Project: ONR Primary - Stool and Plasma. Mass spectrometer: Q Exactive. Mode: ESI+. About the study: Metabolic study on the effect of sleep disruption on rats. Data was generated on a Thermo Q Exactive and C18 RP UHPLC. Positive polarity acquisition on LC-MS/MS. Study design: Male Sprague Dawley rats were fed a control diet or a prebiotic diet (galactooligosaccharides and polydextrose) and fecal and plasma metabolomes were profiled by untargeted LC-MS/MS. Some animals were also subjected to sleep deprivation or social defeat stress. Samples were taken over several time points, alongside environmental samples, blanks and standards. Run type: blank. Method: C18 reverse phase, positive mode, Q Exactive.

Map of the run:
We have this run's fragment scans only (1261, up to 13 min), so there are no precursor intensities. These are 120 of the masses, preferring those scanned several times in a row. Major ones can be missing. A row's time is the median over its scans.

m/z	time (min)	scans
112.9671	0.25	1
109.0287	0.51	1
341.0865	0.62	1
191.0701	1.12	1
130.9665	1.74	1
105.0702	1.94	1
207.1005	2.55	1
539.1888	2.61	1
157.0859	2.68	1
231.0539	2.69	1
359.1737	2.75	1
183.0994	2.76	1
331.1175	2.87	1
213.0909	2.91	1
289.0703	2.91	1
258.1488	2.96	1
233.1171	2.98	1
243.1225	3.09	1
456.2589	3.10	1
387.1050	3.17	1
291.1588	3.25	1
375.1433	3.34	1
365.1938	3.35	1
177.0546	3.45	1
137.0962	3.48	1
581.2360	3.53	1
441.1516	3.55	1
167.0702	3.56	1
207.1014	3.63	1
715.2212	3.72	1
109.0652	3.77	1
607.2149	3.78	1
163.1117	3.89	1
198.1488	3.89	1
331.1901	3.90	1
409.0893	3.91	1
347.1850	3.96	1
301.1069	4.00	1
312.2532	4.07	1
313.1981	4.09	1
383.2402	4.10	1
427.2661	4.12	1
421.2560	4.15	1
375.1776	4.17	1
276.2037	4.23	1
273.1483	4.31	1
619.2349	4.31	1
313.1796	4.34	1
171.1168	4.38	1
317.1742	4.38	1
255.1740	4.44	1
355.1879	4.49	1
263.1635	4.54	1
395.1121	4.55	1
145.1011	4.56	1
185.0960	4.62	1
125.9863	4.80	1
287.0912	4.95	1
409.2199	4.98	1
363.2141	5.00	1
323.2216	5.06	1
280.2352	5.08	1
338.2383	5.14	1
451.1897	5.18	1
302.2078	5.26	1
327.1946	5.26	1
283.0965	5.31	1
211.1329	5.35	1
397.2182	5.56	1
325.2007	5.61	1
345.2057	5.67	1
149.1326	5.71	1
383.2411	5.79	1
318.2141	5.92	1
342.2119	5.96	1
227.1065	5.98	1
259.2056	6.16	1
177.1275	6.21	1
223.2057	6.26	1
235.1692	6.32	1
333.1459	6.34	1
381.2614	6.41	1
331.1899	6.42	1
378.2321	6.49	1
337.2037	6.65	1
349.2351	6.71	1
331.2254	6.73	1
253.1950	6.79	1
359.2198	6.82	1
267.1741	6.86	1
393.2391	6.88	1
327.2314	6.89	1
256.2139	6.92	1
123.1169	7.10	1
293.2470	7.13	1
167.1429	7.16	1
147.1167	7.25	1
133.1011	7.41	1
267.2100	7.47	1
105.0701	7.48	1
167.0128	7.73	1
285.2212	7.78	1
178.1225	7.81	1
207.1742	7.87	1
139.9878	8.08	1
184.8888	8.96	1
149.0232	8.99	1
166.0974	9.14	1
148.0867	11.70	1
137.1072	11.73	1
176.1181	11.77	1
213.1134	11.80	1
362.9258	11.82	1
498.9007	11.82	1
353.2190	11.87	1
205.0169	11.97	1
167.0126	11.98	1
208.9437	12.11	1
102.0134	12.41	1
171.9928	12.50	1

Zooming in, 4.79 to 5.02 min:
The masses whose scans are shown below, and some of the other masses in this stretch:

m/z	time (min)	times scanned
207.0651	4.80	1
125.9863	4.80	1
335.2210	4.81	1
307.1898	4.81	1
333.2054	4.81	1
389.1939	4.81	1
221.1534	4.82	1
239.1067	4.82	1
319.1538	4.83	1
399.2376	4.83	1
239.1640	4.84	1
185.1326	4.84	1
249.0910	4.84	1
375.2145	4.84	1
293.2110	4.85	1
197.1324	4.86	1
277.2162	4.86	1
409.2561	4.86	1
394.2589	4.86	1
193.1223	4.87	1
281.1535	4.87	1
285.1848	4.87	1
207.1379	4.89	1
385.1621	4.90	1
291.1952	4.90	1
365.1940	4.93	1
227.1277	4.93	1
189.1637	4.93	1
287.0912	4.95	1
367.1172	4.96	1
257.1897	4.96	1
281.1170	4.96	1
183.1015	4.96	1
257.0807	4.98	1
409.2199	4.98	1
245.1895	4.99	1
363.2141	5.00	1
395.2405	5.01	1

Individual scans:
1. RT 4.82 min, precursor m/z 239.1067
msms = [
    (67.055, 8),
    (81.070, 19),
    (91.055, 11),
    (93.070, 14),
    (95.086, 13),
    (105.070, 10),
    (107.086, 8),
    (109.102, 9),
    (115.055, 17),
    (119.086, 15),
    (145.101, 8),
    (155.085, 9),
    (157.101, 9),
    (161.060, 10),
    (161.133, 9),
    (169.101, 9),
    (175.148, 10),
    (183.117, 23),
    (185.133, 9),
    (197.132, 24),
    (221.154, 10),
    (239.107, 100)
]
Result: Ion formula probably C16H15O2+.
Peak formulas, by exact mass: 239.107 = precursor; 183.117 = C14H15+ (loss of C2O2); 169.101 = C13H13+ (loss of C3H2O2); 161.060 = C10H9O2+ (loss of C6H6); 157.101 = C12H13+ (loss of C4H2O2); 155.085 = C12H11+ (loss of C4H4O2); 119.086 = C9H11+ (loss of C7H4O2); 115.055 = C9H7+ (loss of C7H8O2); 107.086 = C8H11+ (loss of C8H4O2); 105.070 = C8H9+ (loss of C8H6O2); 93.070 = C7H9+ (loss of C9H6O2); 91.055 = C7H7+ (loss of C9H8O2); 81.070 = C6H9+ (loss of C10H6O2); 67.055 = C5H7+ (loss of C11H8O2)

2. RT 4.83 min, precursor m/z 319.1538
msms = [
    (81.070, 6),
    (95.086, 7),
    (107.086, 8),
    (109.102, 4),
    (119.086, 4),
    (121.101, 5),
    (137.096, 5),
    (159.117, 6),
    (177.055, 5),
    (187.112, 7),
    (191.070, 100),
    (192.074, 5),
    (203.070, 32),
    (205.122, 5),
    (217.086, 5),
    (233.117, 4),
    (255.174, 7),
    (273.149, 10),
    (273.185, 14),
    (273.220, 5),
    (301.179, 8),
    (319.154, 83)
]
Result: C18H23O5+; most likely C18H22O5 as [M+H]+. No structure assigned.
Peak formulas, by exact mass: 319.154 = precursor; 273.149 = C17H21O3+ (loss of CH2O2); 233.117 = C14H17O3+ (loss of C4H6O2); 217.086 = C13H13O3+ (loss of C5H10O2); 205.122 = C13H17O2+ (loss of C5H6O3); 203.070 = C12H11O3+ (loss of C6H12O2); 191.070 = C11H11O3+ (loss of C7H12O2); 187.112 = C13H15O+ (loss of C5H8O4); 177.055 = C10H9O3+ (loss of C8H14O2); 159.117 = C12H15+ (loss of C6H8O5); 137.096 = C9H13O+ (loss of C9H10O4); 121.101 = C9H13+ (loss of C9H10O5); 119.086 = C9H11+; 109.102 = C8H13+; 107.086 = C8H11+; 95.086 = C7H11+; 81.070 = C6H9+

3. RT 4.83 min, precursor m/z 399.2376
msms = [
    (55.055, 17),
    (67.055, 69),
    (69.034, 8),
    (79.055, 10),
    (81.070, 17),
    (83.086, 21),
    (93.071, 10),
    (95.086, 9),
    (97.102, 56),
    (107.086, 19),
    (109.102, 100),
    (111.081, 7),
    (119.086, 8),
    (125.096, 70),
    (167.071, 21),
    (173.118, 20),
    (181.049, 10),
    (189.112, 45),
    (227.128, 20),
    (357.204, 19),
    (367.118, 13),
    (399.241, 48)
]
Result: Composition C21H35O7+; not identified further. A better scan would help confirm this.
Peak formulas, by exact mass: 399.241 = precursor; 227.128 = C12H19O4+ (loss of C9H16O3); 189.112 = C9H17O4+; 181.049 = C9H9O4+; 173.118 = C9H17O3+; 167.071 = C9H11O3+; 125.096 = C8H13O+; 119.086 = C9H11+; 111.081 = C7H11O+; 109.102 = C8H13+; 107.086 = C8H11+; 97.102 = C7H13+; 95.086 = C7H11+; 93.071 = C7H9+; 83.086 = C6H11+; 81.070 = C6H9+; 79.055 = C6H7+; 69.034 = C4H5O+; 67.055 = C5H7+; 55.055 = C4H7+

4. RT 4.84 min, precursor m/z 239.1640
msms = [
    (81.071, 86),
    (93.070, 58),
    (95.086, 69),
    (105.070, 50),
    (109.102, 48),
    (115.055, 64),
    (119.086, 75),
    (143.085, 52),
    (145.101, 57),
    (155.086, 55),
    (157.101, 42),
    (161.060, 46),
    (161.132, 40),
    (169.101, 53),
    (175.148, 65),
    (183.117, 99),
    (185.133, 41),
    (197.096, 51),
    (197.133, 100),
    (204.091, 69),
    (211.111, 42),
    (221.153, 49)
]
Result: Composition C14H23O3+; not identified further.
Peak formulas, by exact mass: 221.153 = C14H21O2+ (loss of H2O); 185.133 = C14H17+ (loss of 3 H2O); 175.148 = C13H19+ (loss of CH2O2 + H2O); 169.101 = C13H13+; 161.132 = C12H17+ (loss of C2H6O3); 157.101 = C12H13+; 155.086 = C12H11+; 145.101 = C11H13+; 143.085 = C11H11+; 119.086 = C9H11+ (loss of C5H12O3); 115.055 = C9H7+; 109.102 = C8H13+ (loss of C6H10O3); 105.070 = C8H9+ (loss of C6H14O3); 95.086 = C7H11+ (loss of C7H12O3); 93.070 = C7H9+ (loss of C7H14O3); 81.071 = C6H9+ (loss of C8H14O3)

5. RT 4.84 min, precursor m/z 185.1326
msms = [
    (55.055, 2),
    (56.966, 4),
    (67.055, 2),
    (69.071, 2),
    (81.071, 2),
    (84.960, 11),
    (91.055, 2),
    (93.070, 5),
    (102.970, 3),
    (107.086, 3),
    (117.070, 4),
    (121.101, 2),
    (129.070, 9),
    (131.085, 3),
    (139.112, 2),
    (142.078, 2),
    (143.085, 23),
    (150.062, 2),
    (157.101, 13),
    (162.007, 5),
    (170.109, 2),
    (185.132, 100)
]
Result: Composition C14H17+; not identified further.
Peak formulas, by exact mass: 185.132 = precursor; 157.101 = C12H13+ (loss of C2H4); 143.085 = C11H11+ (loss of C3H6); 131.085 = C10H11+ (loss of C4H6); 129.070 = C10H9+ (loss of C4H8); 121.101 = C9H13+ (loss of C5H4); 117.070 = C9H9+ (loss of C5H8); 107.086 = C8H11+ (loss of C6H6); 93.070 = C7H9+ (loss of C7H8); 91.055 = C7H7+ (loss of C7H10); 81.071 = C6H9+ (loss of C8H8); 69.071 = C5H9+ (loss of C9H8); 67.055 = C5H7+ (loss of C9H10); 55.055 = C4H7+ (loss of C10H10)

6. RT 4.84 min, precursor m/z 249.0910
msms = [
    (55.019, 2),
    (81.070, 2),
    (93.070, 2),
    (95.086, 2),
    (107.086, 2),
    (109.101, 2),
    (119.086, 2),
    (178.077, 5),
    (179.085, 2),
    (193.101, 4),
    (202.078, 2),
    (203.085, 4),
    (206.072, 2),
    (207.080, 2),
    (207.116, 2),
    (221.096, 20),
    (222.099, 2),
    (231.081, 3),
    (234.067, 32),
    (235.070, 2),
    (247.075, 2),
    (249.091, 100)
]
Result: Composition C17H13O2+; not identified further.
Peak formulas, by exact mass: 249.091 = precursor; 234.067 = C16H10O2+•; 231.081 = C17H11O+ (loss of H2O); 221.096 = C16H13O+ (loss of CO); 207.080 = C15H11O+ (loss of C2H2O); 203.085 = C16H11+ (loss of CH2O2); 193.101 = C15H13+ (loss of C2O2); 179.085 = C14H11+ (loss of C3H2O2); 178.077 = C14H10+•; 55.019 = C3H3O+ (loss of C14H10O)

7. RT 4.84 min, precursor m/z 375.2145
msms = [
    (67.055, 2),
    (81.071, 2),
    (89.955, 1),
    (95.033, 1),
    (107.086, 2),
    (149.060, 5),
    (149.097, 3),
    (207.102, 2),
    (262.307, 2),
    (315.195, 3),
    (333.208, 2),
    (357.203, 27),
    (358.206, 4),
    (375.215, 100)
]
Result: [M+Na]+ of C20H32O5; best candidate, uncertain: Prostaglandin E2, CCCCCC(O)C=CC1C(O)CC(=O)C1CC=CCCCC(=O)O. Class: Prenol lipids.
Chance of each structure for C20H32O5 [M+Na]+: Prostaglandin E2, CCCCCC(O)C=CC1C(O)CC(=O)C1CC=CCCCC(=O)O: 63%; PGI2, CCCCCC(O)C=CC1C(O)CC2OC(=CCCCC(=O)O)CC21: 8%; CC(C)C1C=C2C(O)CC3C(C)(C(=O)O)CCCC3(C)C2(O)C(O)C1: 5%; CC(C)C1CC2C3(C)CC4(O)OC(C5C(C)C(O)CC53O)C2(O)C14C: 4%; something else: 20%
Peak formulas, by exact mass: 375.215 = precursor; 357.203 = C20H30NaO4+ (loss of H2O); 333.208 = C20H29O4+; 315.195 = C20H27O3+; 207.102 = C12H15O3+ (loss of C8H17NaO2); 149.097 = C10H13O+; 149.060 = C9H9O2+; 107.086 = C8H11+; 81.071 = C6H9+; 67.055 = C5H7+

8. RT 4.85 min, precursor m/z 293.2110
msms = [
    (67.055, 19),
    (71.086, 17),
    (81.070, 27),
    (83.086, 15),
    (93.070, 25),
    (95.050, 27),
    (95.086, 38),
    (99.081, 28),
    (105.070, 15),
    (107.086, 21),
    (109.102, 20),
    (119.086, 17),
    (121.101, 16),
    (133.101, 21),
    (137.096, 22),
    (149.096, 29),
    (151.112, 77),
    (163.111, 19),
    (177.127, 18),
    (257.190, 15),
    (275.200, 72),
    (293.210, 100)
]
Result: Composition C18H29O3+; not identified further.
Peak formulas, by exact mass: 293.210 = precursor; 275.200 = C18H27O2+ (loss of H2O); 257.190 = C18H25O+ (loss of 2 H2O); 177.127 = C12H17O+ (loss of C6H12O2); 163.111 = C11H15O+ (loss of C7H14O2); 151.112 = C10H15O+ (loss of C8H14O2); 149.096 = C10H13O+ (loss of C8H16O2); 137.096 = C9H13O+ (loss of C9H16O2); 133.101 = C10H13+ (loss of C8H16O3); 121.101 = C9H13+ (loss of C9H16O3); 119.086 = C9H11+ (loss of C9H18O3); 109.102 = C8H13+ (loss of C10H16O3); 107.086 = C8H11+ (loss of C10H18O3); 105.070 = C8H9+ (loss of C10H20O3); 99.081 = C6H11O+ (loss of C12H18O2); 95.086 = C7H11+ (loss of C11H18O3); 95.050 = C6H7O+ (loss of C12H22O2); 93.070 = C7H9+; 83.086 = C6H11+; 81.070 = C6H9+; 71.086 = C5H11+; 67.055 = C5H7+

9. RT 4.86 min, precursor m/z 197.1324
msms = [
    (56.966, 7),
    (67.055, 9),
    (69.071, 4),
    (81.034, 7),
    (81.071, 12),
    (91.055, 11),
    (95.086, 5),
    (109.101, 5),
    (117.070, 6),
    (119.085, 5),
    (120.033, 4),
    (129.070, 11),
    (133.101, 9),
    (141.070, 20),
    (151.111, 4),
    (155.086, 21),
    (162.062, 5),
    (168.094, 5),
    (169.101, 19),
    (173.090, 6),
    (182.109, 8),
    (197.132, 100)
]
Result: Composition C15H17+; not identified further.
Peak formulas, by exact mass: 197.132 = precursor; 182.109 = C14H14+•; 169.101 = C13H13+ (loss of C2H4); 168.094 = C13H12+•; 155.086 = C12H11+ (loss of C3H6); 141.070 = C11H9+ (loss of C4H8); 133.101 = C10H13+ (loss of C5H4); 129.070 = C10H9+ (loss of C5H8); 119.085 = C9H11+ (loss of C6H6); 117.070 = C9H9+ (loss of C6H8); 109.101 = C8H13+ (loss of C7H4); 95.086 = C7H11+ (loss of C8H6); 91.055 = C7H7+ (loss of C8H10); 81.071 = C6H9+ (loss of C9H8); 69.071 = C5H9+ (loss of C10H8); 67.055 = C5H7+ (loss of C10H10)

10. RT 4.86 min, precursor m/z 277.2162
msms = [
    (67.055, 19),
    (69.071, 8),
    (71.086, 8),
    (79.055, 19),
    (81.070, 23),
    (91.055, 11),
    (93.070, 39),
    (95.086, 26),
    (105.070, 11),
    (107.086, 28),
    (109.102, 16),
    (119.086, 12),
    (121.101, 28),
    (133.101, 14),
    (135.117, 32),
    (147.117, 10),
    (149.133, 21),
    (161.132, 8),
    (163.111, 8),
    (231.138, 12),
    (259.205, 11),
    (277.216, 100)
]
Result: Composition C18H29O2+; not identified further.
Peak formulas, by exact mass: 277.216 = precursor; 259.205 = C18H27O+ (loss of H2O); 163.111 = C11H15O+ (loss of C7H14O); 161.132 = C12H17+ (loss of C6H12O2); 149.133 = C11H17+ (loss of C7H12O2); 147.117 = C11H15+ (loss of C7H14O2); 135.117 = C10H15+ (loss of C8H14O2); 133.101 = C10H13+ (loss of C8H16O2); 121.101 = C9H13+ (loss of C9H16O2); 119.086 = C9H11+ (loss of C9H18O2); 109.102 = C8H13+ (loss of C10H16O2); 107.086 = C8H11+ (loss of C10H18O2); 105.070 = C8H9+ (loss of C10H20O2); 95.086 = C7H11+ (loss of C11H18O2); 93.070 = C7H9+ (loss of C11H20O2); 91.055 = C7H7+ (loss of C11H22O2); 81.070 = C6H9+ (loss of C12H20O2); 79.055 = C6H7+ (loss of C12H22O2); 71.086 = C5H11+; 69.071 = C5H9+; 67.055 = C5H7+

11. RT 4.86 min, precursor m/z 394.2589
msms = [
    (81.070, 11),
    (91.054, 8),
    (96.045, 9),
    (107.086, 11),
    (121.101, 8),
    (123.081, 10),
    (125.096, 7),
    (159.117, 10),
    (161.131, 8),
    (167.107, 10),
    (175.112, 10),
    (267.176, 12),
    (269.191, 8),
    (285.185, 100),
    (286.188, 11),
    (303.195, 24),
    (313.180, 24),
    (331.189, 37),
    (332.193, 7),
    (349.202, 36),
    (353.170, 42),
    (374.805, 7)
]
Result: C22H36NO5+; most likely C22H32O5 as [M+NH4]+. No structure assigned.
Chance of each structure for C22H32O5 [M+NH4]+: CCOC1C=C(CCC2(C)C(C)CCC3(C)C(C(=O)O)=CCCC32)C(=O)O1: 7%; CCOC1OC(=O)C2=C1C1(C)CCC3C(C)(C(=O)O)CCCC3(C)C1CC2 (in silico): 4%; CCOC12CC3C(CCC4C(C)(C(=O)O)CCCC34C)C(C)C1=CC(=O)O2 (in silico): 3%; something else: 86%
Peak formulas, by exact mass: 349.202 = C20H29O5+ (loss of C2H7N); 313.180 = C20H25O3+; 285.185 = C19H25O2+; 269.191 = C19H25O+; 267.176 = C19H23O+; 175.112 = C12H15O+; 167.107 = C10H15O2+; 159.117 = C12H15+; 125.096 = C8H13O+; 123.081 = C8H11O+; 121.101 = C9H13+; 107.086 = C8H11+; 91.054 = C7H7+; 81.070 = C6H9+

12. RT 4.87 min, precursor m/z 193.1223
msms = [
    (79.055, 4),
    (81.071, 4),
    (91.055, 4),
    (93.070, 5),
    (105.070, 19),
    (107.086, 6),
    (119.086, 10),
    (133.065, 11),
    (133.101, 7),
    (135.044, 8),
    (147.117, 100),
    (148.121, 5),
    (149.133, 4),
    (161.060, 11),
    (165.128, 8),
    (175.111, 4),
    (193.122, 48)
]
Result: Composition C12H17O2+; not identified further.
Peak formulas, by exact mass: 193.122 = precursor; 175.111 = C12H15O+ (loss of H2O); 165.128 = C11H17O+ (loss of CO); 149.133 = C11H17+ (loss of CO2); 147.117 = C11H15+ (loss of CH2O2); 135.044 = C8H7O2+ (loss of C4H10); 133.101 = C10H13+ (loss of C2H4O2); 133.065 = C9H9O+ (loss of C3H8O); 119.086 = C9H11+ (loss of C3H6O2); 107.086 = C8H11+ (loss of C4H6O2); 105.070 = C8H9+ (loss of C4H8O2); 93.070 = C7H9+ (loss of C5H8O2); 91.055 = C7H7+ (loss of C5H10O2)

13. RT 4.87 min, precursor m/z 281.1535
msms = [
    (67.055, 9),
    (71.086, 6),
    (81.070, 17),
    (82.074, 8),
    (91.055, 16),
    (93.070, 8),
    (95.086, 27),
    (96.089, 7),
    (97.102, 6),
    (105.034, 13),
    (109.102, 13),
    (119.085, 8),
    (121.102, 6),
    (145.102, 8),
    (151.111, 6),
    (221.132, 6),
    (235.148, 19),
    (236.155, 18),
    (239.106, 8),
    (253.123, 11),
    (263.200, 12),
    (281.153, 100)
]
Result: Composition C19H21O2+; not identified further.
Peak formulas, by exact mass: 281.153 = precursor; 253.123 = C17H17O2+ (loss of C2H4); 239.106 = C16H15O2+ (loss of C3H6); 235.148 = C18H19+ (loss of CH2O2); 151.111 = C10H15O+ (loss of C9H6O); 145.102 = C11H13+ (loss of C8H8O2); 121.102 = C9H13+ (loss of C10H8O2); 119.085 = C9H11+ (loss of C10H10O2); 109.102 = C8H13+ (loss of C11H8O2); 105.034 = C7H5O+ (loss of C12H16O); 97.102 = C7H13+ (loss of C12H8O2); 95.086 = C7H11+ (loss of C12H10O2); 93.070 = C7H9+ (loss of C12H12O2); 91.055 = C7H7+ (loss of C12H14O2); 81.070 = C6H9+; 71.086 = C5H11+; 67.055 = C5H7+

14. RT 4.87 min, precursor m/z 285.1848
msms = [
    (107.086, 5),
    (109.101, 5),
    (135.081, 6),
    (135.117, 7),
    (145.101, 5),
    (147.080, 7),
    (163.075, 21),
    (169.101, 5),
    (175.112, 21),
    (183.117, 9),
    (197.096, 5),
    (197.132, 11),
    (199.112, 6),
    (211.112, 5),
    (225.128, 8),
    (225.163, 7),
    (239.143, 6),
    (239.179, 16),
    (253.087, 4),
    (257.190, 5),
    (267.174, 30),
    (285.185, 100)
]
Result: Composition C19H25O2+; not identified further.
Peak formulas, by exact mass: 285.185 = precursor; 267.174 = C19H23O+ (loss of H2O); 239.179 = C18H23+ (loss of CH2O2); 239.143 = C17H19O+ (loss of C2H6O); 225.128 = C16H17O+ (loss of C3H8O); 211.112 = C15H15O+ (loss of C4H10O); 199.112 = C14H15O+ (loss of C5H10O); 197.132 = C15H17+ (loss of C4H8O2); 197.096 = C14H13O+ (loss of C5H12O); 183.117 = C14H15+ (loss of C5H10O2); 175.112 = C12H15O+ (loss of C7H10O); 169.101 = C13H13+ (loss of C6H12O2); 163.075 = C10H11O2+ (loss of C9H14); 147.080 = C10H11O+ (loss of C9H14O); 145.101 = C11H13+ (loss of C8H12O2); 135.117 = C10H15+ (loss of C9H10O2); 135.081 = C9H11O+ (loss of C10H14O); 109.101 = C8H13+ (loss of C11H12O2); 107.086 = C8H11+ (loss of C11H14O2)

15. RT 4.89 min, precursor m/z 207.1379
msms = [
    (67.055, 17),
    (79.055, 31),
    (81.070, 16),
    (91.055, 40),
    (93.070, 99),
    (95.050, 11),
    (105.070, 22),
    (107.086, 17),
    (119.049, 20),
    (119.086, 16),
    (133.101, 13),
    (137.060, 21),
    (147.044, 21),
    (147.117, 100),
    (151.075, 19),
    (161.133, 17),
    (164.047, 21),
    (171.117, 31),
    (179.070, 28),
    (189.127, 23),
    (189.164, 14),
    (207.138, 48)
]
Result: Composition C13H19O2+; not identified further.
Peak formulas, by exact mass: 207.138 = precursor; 189.127 = C13H17O+ (loss of H2O); 171.117 = C13H15+ (loss of 2 H2O); 161.133 = C12H17+ (loss of CH2O2); 151.075 = C9H11O2+ (loss of C4H8); 147.117 = C11H15+ (loss of C2H4O2); 137.060 = C8H9O2+ (loss of C5H10); 133.101 = C10H13+ (loss of C3H6O2); 119.086 = C9H11+ (loss of C4H8O2); 119.049 = C8H7O+ (loss of C5H12O); 107.086 = C8H11+ (loss of C5H8O2); 105.070 = C8H9+ (loss of C5H10O2); 95.050 = C6H7O+ (loss of C7H12O); 93.070 = C7H9+ (loss of C6H10O2); 91.055 = C7H7+ (loss of C6H12O2); 81.070 = C6H9+ (loss of C7H10O2); 79.055 = C6H7+ (loss of C7H12O2); 67.055 = C5H7+ (loss of C8H12O2)

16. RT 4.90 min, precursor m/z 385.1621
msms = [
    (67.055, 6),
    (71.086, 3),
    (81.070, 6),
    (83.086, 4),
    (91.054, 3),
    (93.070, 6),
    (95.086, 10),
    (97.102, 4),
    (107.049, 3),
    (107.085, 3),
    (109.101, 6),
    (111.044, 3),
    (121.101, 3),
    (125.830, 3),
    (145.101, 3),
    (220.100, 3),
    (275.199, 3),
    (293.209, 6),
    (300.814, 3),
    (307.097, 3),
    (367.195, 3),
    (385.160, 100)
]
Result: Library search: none. Formula: undetermined. Fragments with one fitting formula: 145.101 C11H13+, 121.101 C9H13+, 109.101 C8H13+, 107.085 C8H11+, 107.049 C7H7O+, 97.102 C7H13+, 95.086 C7H11+, 93.070 C7H9+, 91.054 C7H7+, 83.086 C6H11+, 81.070 C6H9+, 71.086 C5H11+, 67.055 C5H7+. Commonly read as 91.054 (benzyl or tropylium), though other structures fit.

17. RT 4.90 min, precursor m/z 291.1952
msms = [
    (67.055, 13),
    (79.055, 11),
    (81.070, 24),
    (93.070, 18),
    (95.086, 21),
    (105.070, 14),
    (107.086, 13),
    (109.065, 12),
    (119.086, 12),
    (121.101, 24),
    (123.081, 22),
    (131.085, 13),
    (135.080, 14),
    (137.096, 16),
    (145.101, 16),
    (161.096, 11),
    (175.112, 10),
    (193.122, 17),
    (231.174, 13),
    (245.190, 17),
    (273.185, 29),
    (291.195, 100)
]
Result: Composition C18H27O3+; not identified further.
Peak formulas, by exact mass: 291.195 = precursor; 273.185 = C18H25O2+ (loss of H2O); 245.190 = C17H25O+ (loss of CH2O2); 231.174 = C16H23O+ (loss of C2H4O2); 193.122 = C12H17O2+ (loss of C6H10O); 175.112 = C12H15O+ (loss of C6H12O2); 161.096 = C11H13O+ (loss of C7H14O2); 145.101 = C11H13+ (loss of C7H14O3); 137.096 = C9H13O+ (loss of C9H14O2); 135.080 = C9H11O+ (loss of C9H16O2); 131.085 = C10H11+ (loss of C8H16O3); 123.081 = C8H11O+ (loss of C10H16O2); 121.101 = C9H13+ (loss of C9H14O3); 119.086 = C9H11+ (loss of C9H16O3); 109.065 = C7H9O+ (loss of C11H18O2); 107.086 = C8H11+ (loss of C10H16O3); 105.070 = C8H9+ (loss of C10H18O3); 95.086 = C7H11+ (loss of C11H16O3); 93.070 = C7H9+ (loss of C11H18O3); 81.070 = C6H9+; 79.055 = C6H7+; 67.055 = C5H7+

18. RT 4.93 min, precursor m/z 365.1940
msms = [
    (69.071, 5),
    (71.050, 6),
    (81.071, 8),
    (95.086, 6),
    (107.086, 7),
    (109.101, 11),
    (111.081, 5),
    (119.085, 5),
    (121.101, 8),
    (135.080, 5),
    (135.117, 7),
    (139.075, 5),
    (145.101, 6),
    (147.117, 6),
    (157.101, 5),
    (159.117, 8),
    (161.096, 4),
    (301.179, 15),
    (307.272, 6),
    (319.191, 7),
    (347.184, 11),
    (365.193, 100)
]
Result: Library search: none. Candidate ion formulas, none certain: C18H30NaO6+ 0.11. Mass differences fit H2O to 347.184, CH2O2 to 319.191, CH2O2 + H2O to 301.179. Fragments with one fitting formula: 159.117 C12H15+, 147.117 C11H15+, 145.101 C11H13+, 135.117 C10H15+, 121.101 C9H13+, 119.085 C9H11+, 111.081 C7H11O+, 109.101 C8H13+, 107.086 C8H11+, 95.086 C7H11+, 81.071 C6H9+, 71.050 C4H7O+.

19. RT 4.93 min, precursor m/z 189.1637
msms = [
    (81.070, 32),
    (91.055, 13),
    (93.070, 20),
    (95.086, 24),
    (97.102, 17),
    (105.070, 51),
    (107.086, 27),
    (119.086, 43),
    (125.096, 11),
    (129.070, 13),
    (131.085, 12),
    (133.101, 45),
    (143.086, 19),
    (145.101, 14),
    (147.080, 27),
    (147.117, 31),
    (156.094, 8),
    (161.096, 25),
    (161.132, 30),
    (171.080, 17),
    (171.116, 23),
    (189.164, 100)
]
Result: Composition C14H21+; not identified further.
Peak formulas, by exact mass: 189.164 = precursor; 161.132 = C12H17+ (loss of C2H4); 147.117 = C11H15+ (loss of C3H6); 145.101 = C11H13+ (loss of C3H8); 133.101 = C10H13+ (loss of C4H8); 131.085 = C10H11+ (loss of C4H10); 119.086 = C9H11+ (loss of C5H10); 107.086 = C8H11+ (loss of C6H10); 105.070 = C8H9+ (loss of C6H12); 97.102 = C7H13+ (loss of C7H8); 95.086 = C7H11+ (loss of C7H10); 93.070 = C7H9+ (loss of C7H12); 91.055 = C7H7+ (loss of C7H14); 81.070 = C6H9+ (loss of C8H12)

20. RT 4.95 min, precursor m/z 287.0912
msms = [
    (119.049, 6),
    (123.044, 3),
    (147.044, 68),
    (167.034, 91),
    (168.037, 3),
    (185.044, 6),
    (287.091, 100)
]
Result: Sakuranetin, C16H14O5, [M+H]+, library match (level 2). SMILES COc1cc(O)c2c(c1)OC(c1ccc(O)cc1)CC2=O.
Peak formulas, by exact mass: 287.091 = precursor; 167.034 = C8H7O4+ (loss of C8H8O); 147.044 = C9H7O2+ (loss of C7H8O3); 123.044 = C7H7O2+ (loss of C9H8O3); 119.049 = C8H7O+ (loss of C8H8O4)

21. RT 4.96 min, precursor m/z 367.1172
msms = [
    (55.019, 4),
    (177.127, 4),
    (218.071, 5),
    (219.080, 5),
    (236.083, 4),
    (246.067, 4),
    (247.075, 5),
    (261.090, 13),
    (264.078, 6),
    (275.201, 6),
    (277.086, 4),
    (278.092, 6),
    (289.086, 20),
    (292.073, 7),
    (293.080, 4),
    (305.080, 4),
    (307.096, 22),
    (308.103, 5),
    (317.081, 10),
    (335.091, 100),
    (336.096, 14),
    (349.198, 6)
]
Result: C21H19O6+; most likely C21H18O6 as [M+H]+. No structure assigned.
Peak formulas, by exact mass: 335.091 = C20H15O5+ (loss of CH4O); 317.081 = C20H13O4+; 289.086 = C19H13O3+ (loss of C2H6O3); 277.086 = C18H13O3+ (loss of C3H6O3); 247.075 = C17H11O2+ (loss of C4H8O4); 219.080 = C16H11O+ (loss of C5H8O5)

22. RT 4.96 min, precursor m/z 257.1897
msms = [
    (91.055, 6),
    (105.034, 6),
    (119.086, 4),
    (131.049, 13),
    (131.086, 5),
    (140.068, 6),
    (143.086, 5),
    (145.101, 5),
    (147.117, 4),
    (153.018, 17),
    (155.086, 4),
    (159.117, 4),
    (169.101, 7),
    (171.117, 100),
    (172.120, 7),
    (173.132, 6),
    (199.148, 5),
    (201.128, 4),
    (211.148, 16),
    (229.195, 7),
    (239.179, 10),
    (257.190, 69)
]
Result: Composition C18H25O+; not identified further.
Peak formulas, by exact mass: 257.190 = precursor; 239.179 = C18H23+ (loss of H2O); 229.195 = C17H25+ (loss of CO); 211.148 = C16H19+ (loss of C2H6O); 201.128 = C14H17O+ (loss of C4H8); 199.148 = C15H19+ (loss of C3H6O); 173.132 = C13H17+ (loss of C5H8O); 171.117 = C13H15+ (loss of C5H10O); 169.101 = C13H13+ (loss of C5H12O); 155.086 = C12H11+ (loss of C6H14O); 145.101 = C11H13+ (loss of C7H12O); 143.086 = C11H11+ (loss of C7H14O); 131.086 = C10H11+ (loss of C8H14O); 131.049 = C9H7O+ (loss of C9H18); 119.086 = C9H11+ (loss of C9H14O); 105.034 = C7H5O+ (loss of C11H20); 91.055 = C7H7+ (loss of C11H18O)

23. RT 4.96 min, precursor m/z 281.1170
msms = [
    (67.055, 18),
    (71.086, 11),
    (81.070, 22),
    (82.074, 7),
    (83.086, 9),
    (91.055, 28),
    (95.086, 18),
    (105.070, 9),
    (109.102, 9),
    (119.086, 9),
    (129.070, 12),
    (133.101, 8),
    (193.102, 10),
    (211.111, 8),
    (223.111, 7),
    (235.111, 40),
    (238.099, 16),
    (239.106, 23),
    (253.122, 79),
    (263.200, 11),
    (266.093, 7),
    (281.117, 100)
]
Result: Composition C18H17O3+; not identified further.
Peak formulas, by exact mass: 281.117 = precursor; 253.122 = C17H17O2+ (loss of CO); 239.106 = C16H15O2+ (loss of C2H2O); 238.099 = C16H14O2+•; 235.111 = C17H15O+ (loss of CH2O2); 211.111 = C15H15O+ (loss of C3H2O2); 193.102 = C15H13+ (loss of C3H4O3); 133.101 = C10H13+ (loss of C8H4O3); 129.070 = C10H9+ (loss of C8H8O3); 119.086 = C9H11+ (loss of C9H6O3); 105.070 = C8H9+ (loss of C10H8O3); 95.086 = C7H11+ (loss of C11H6O3); 91.055 = C7H7+ (loss of C11H10O3); 83.086 = C6H11+ (loss of C12H6O3); 81.070 = C6H9+; 67.055 = C5H7+

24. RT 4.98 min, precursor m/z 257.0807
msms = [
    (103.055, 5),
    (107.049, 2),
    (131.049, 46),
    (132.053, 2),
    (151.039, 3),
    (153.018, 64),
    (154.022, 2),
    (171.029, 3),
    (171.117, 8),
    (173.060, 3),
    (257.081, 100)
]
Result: Pinocembrin, C15H12O4, [M+H]+, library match (level 2). SMILES O=C1CC(c2ccccc2)Oc2cc(O)cc(O)c21.
Peak formulas, by exact mass: 257.081 = precursor; 173.060 = C11H9O2+ (loss of C4H4O2); 153.018 = C7H5O4+ (loss of C8H8); 151.039 = C8H7O3+ (loss of C7H6O); 131.049 = C9H7O+ (loss of C6H6O3); 107.049 = C7H7O+ (loss of C8H6O3); 103.055 = C8H7+ (loss of C7H6O4)

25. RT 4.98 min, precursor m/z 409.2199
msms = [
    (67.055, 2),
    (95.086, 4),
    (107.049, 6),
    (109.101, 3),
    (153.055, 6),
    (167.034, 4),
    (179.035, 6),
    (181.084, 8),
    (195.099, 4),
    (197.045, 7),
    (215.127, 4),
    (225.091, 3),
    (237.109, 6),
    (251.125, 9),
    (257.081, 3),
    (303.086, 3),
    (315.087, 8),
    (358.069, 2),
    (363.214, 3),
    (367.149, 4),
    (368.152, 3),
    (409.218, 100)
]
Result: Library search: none. Formula: undetermined. Mass differences fit CH2O2 to 363.214. Fragments with one fitting formula: 153.055 C8H9O3+, 109.101 C8H13+, 107.049 C7H7O+, 95.086 C7H11+.

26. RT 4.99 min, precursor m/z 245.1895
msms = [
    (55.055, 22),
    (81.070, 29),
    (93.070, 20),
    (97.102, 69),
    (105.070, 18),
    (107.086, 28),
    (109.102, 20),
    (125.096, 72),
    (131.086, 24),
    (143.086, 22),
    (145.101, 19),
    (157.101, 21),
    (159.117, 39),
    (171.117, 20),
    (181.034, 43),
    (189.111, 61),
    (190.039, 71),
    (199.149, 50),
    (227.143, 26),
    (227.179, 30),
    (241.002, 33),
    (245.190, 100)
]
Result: Composition C17H25O+; not identified further.
Peak formulas, by exact mass: 245.190 = precursor; 227.179 = C17H23+ (loss of H2O); 199.149 = C15H19+ (loss of C2H6O); 171.117 = C13H15+ (loss of C4H10O); 159.117 = C12H15+ (loss of C5H10O); 157.101 = C12H13+ (loss of C5H12O); 145.101 = C11H13+ (loss of C6H12O); 143.086 = C11H11+ (loss of C6H14O); 131.086 = C10H11+ (loss of C7H14O); 125.096 = C8H13O+ (loss of C9H12); 109.102 = C8H13+ (loss of C9H12O); 107.086 = C8H11+ (loss of C9H14O); 105.070 = C8H9+ (loss of C9H16O); 97.102 = C7H13+ (loss of C10H12O); 93.070 = C7H9+ (loss of C10H16O); 81.070 = C6H9+ (loss of C11H16O); 55.055 = C4H7+ (loss of C13H18O)

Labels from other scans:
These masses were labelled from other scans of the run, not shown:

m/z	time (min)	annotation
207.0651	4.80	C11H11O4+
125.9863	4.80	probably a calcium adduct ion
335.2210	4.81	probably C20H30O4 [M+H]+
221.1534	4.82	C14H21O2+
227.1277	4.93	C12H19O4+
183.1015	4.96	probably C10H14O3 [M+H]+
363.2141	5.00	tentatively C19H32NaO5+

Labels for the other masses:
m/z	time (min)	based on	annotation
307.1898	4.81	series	probably a PEG-type polymer or detergent, one of a series with steps of C2H4O
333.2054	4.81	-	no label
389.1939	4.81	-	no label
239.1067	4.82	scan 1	tentatively C16H15O2+
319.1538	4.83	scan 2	probably C18H22O5 [M+H]+
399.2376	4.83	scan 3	probably C21H35O7+
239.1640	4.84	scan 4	C14H23O3+
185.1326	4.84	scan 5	C14H17+
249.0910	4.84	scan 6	C17H13O2+
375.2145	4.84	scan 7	tentatively Prostaglandin E2, C20H32O5 [M+Na]+
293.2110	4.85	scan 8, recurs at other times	C18H29O3+ (perhaps background, or a peak's tail)
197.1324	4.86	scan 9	C15H17+
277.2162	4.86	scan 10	C18H29O2+
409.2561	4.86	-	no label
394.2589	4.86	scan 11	probably C22H32O5 [M+NH4]+
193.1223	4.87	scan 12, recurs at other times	C12H17O2+ (perhaps background, or a peak's tail)
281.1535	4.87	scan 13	C19H21O2+
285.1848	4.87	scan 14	C19H25O2+
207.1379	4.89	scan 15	C13H19O2+
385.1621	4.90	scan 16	no label
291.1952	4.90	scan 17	C18H27O3+
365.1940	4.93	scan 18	no label
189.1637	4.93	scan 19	C14H21+
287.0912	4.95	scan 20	putatively Sakuranetin, C16H14O5 [M+H]+
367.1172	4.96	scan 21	probably C21H18O6 [M+H]+
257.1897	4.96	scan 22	C18H25O+
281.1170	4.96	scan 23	C18H17O3+
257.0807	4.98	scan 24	putatively Pinocembrin, C15H12O4 [M+H]+
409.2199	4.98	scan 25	no label
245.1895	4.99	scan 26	C17H25O+
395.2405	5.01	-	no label